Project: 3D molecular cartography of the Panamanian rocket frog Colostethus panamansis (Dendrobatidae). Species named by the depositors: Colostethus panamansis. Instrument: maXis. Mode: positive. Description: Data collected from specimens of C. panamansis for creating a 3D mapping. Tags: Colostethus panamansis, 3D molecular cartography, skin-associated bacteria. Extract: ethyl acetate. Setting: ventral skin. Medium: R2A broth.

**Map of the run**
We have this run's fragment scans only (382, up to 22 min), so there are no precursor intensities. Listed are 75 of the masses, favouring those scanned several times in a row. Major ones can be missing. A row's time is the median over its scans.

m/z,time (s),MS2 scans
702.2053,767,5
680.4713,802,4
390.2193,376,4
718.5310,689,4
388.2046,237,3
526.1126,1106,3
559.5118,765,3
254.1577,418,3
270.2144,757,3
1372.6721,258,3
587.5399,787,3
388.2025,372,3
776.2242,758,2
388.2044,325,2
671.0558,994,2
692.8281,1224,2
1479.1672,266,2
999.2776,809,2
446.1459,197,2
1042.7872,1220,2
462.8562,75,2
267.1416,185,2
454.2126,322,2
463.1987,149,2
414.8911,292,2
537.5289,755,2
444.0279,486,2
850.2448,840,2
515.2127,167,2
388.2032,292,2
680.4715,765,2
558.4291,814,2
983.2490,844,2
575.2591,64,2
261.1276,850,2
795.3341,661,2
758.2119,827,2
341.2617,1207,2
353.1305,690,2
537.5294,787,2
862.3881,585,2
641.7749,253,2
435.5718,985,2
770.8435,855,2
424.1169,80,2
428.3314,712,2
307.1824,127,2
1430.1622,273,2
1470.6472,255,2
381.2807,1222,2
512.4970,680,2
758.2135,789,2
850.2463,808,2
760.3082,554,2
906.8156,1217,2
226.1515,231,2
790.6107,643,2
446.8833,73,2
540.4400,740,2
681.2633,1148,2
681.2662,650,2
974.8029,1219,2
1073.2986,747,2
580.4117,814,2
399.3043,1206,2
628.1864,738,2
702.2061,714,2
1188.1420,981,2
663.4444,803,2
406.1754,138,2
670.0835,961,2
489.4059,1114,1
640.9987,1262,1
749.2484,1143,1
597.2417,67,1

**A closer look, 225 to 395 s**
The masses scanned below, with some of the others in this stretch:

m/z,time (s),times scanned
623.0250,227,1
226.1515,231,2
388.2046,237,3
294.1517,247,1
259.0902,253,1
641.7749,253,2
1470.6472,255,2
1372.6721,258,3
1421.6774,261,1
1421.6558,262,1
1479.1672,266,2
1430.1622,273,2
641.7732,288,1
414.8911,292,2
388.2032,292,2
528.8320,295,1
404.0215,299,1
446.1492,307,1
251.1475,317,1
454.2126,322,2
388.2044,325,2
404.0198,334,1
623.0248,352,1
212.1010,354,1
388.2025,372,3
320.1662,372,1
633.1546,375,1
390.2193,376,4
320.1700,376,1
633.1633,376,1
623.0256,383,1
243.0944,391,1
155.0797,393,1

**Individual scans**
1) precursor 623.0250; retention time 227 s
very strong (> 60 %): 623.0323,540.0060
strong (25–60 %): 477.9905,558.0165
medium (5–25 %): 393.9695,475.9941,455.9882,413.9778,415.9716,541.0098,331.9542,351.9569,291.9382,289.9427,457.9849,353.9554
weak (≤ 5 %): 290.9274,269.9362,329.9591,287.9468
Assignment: Likely inorganic or metal-containing ion.

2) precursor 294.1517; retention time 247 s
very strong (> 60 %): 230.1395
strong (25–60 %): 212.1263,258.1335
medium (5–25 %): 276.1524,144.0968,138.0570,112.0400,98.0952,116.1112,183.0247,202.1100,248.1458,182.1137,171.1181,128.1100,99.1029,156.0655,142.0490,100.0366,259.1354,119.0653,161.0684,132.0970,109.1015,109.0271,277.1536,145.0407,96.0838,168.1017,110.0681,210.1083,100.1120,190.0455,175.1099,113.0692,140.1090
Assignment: Ion C12H24NO7+, likely [M+H]+ of C12H23NO7; structure open. A better scan would help confirm this.
Peak formulas, by exact mass:
- 98.0952 = C6H12N+
- 100.1120 = C6H14N+
- 109.0271 = C6H5O2+
- 109.1015 = C8H13+
- 112.0400 = C5H6NO2+
- 142.0490 = C6H8NO3+
- 156.0655 = C7H10NO3+
- 168.1017 = C9H14NO2+
- 212.1263 = C11H18NO3+
- 230.1395 = C11H20NO4+
- 258.1335 = C12H20NO5+

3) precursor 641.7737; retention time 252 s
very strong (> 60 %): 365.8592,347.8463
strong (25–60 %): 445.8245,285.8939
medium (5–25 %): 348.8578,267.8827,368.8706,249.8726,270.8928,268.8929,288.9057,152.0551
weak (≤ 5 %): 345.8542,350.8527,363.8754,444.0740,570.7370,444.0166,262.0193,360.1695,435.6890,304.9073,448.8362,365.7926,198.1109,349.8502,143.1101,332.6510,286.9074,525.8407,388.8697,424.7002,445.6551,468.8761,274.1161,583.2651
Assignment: Likely inorganic or metal-containing ion.

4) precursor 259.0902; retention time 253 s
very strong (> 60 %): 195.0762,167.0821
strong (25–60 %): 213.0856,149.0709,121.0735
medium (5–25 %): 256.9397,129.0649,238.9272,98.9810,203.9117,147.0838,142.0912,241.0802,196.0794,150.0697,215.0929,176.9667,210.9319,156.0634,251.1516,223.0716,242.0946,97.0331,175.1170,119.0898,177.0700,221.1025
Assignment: Ion C10H15N2O6+, likely [M+H]+ of C10H14N2O6; structure open.
Peak formulas, by exact mass:
- 129.0649 = C5H9N2O2+
- 149.0709 = C8H9N2O+
- 167.0821 = C8H11N2O2+
- 195.0762 = C9H11N2O3+
- 213.0856 = C9H13N2O4+
- 223.0716 = C10H11N2O4+
- 241.0802 = C10H13N2O5+

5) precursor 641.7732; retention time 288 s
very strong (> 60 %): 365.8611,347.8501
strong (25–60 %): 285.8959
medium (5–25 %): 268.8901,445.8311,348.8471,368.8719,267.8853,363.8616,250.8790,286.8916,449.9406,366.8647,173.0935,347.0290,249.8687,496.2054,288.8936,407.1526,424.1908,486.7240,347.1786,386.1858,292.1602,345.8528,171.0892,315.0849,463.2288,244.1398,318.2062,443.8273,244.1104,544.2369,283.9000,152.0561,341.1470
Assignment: Likely inorganic or metal-containing ion.

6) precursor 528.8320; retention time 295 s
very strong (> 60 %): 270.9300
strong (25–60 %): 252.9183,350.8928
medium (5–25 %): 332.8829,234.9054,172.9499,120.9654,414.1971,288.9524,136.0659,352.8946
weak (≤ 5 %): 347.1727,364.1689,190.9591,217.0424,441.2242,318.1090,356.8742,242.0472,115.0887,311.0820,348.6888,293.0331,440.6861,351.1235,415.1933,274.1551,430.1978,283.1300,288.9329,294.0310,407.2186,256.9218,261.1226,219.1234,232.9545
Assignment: Likely inorganic or metal-containing ion.

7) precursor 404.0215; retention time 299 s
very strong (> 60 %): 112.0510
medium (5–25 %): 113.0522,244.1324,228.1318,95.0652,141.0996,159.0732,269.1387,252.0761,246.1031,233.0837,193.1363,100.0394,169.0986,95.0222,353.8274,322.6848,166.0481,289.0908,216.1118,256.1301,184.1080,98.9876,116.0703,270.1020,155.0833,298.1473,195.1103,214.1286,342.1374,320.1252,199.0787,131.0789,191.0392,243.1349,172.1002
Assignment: Tentatively Cytidine 5'-diphosphate, N=c1ccn(C2OC(COP(=O)(O)OP(=O)(O)O)C(O)C2O)c(O)n1 (C9H15N3O11P2, [M+H]+).
Peak formulas, by exact mass:
- 95.0222 = C4H3N2O+
- 100.0394 = C4H6NO2+
- 116.0703 = C5H10NO2+
- 166.0481 = C8H8NO3+
- 169.0986 = C8H13N2O2+
- 184.1080 = C8H14N3O2+
- 252.0761 = C7H15N3O5P+

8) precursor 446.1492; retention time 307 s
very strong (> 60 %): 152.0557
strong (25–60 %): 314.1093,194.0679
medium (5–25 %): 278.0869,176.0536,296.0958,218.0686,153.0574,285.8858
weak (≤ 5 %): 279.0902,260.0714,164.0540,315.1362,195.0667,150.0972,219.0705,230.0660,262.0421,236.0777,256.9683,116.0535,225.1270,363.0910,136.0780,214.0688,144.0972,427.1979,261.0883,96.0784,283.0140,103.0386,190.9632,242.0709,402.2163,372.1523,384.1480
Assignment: Mass differences fit C5H8O4 to 314.1093. Candidate ion formulas, none certain: C21H25N3O6P+ 0.12. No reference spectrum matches.

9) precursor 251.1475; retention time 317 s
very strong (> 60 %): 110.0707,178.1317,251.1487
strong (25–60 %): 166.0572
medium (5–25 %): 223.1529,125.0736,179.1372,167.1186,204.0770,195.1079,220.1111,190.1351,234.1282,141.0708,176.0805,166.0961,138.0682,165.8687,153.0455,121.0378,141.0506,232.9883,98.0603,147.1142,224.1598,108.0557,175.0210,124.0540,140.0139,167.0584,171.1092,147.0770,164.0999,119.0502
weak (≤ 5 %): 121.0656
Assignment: Ion formula probably C12H19N4O2+. A better scan would help confirm this.

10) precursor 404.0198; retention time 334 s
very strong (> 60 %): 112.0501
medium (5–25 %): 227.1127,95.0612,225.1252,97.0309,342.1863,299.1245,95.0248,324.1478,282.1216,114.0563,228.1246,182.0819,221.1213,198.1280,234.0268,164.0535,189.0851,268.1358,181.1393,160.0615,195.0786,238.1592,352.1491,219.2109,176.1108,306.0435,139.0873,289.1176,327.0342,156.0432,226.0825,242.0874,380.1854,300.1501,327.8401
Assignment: By mass alone: 114.0563 C5H8NO2+, 95.0612 C5H7N2+. No formula scored well. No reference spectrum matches.

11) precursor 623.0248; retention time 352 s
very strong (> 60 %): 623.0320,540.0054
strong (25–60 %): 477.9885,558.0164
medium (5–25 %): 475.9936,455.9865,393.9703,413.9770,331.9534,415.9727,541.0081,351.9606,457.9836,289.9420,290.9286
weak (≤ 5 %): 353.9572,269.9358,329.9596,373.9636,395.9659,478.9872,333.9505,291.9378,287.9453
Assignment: Likely inorganic or metal-containing ion.

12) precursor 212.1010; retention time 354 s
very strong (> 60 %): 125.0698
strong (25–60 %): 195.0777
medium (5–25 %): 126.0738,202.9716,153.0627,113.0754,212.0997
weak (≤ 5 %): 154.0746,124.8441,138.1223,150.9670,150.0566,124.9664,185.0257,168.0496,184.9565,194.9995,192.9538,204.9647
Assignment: Ion C9H14N3O3+, likely [M+H]+ of C9H13N3O3; structure open. Class: Carboxylic acids and derivatives. A better scan would help confirm this.
Peak formulas, by exact mass:
- 125.0698 = C6H9N2O+
- 150.0566 = C8H8NO2+
- 195.0777 = C9H11N2O3+

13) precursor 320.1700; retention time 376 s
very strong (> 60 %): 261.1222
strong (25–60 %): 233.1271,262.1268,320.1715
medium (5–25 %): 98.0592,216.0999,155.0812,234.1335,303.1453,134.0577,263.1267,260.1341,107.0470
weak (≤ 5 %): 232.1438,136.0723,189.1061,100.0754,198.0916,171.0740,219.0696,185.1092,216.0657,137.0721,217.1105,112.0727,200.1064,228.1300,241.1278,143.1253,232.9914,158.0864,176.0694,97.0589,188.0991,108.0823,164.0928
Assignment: [M+H]+ of C15H21N5O3; a weak lead is N=C(N)NCCCC1NC(=O)C(Cc2ccc(O)cc2)NC1=O or something close to it.
Peak formulas, by exact mass:
- 98.0592 = C5H8NO+
- 134.0577 = C3H8N3O3+
- 136.0723 = C3H10N3O3+
- 155.0812 = C7H11N2O2+
- 232.1438 = C13H18N3O+
- 233.1271 = C13H17N2O2+
- 234.1335 = C11H16N5O+
- 261.1222 = C14H17N2O3+
- 303.1453 = C15H19N4O3+
- 320.1715 = precursor

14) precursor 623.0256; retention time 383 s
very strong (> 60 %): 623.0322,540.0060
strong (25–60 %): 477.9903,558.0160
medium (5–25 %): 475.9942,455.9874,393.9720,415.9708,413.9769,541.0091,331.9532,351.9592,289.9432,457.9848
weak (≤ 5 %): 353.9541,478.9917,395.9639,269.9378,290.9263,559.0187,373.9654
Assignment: Likely inorganic or metal-containing ion.

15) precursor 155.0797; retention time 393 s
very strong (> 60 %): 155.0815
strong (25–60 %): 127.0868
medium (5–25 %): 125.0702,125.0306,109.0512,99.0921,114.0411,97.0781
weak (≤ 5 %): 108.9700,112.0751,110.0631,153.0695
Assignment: Likely Cyclo-prolylglycine, O=C1NCC(=O)N2CCCC12 or a close isomer (C7H10N2O2, [M+H]+). Class: Carboxylic acids and derivatives.
Peak formulas, by exact mass:
- 99.0921 = C5H11N2+
- 112.0751 = C6H10NO+
- 125.0702 = C6H9N2O+
- 127.0868 = C6H11N2O+
- 155.0815 = precursor

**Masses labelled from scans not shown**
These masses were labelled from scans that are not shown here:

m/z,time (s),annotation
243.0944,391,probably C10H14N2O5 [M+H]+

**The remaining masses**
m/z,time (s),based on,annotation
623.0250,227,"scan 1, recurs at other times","probably an inorganic or metal-containing ion (perhaps background, or a peak's tail)"
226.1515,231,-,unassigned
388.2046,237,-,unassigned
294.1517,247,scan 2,probably C12H23NO7 [M+H]+
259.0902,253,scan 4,probably C10H14N2O6 [M+H]+
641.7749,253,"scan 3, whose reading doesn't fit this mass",unassigned
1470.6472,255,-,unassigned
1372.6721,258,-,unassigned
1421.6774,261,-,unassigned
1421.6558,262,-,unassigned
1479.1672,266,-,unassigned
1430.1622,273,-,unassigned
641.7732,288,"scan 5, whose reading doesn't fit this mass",unassigned
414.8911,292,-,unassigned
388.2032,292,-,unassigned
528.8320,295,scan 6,probably an inorganic or metal-containing ion
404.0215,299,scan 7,"tentatively Cytidine 5'-diphosphate, C9H15N3O11P2 [M+H]+"
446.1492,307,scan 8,unassigned
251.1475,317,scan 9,tentatively C12H19N4O2+
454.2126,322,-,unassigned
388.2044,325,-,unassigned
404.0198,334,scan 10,unassigned
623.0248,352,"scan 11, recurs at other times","probably an inorganic or metal-containing ion (perhaps background, or a peak's tail)"
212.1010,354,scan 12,probably C9H13N3O3 [M+H]+
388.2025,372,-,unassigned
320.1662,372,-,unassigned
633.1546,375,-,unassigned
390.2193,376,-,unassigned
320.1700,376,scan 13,"tentatively N=C(N)NCCCC1NC(=O)C(Cc2ccc(O)cc2)NC1=O or an isomer, C15H21N5O3 [M+H]+"
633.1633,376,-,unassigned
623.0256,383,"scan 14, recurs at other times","probably an inorganic or metal-containing ion (perhaps background, or a peak's tail)"
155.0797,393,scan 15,"likely Cyclo-prolylglycine or an isomer, C7H10N2O2 [M+H]+"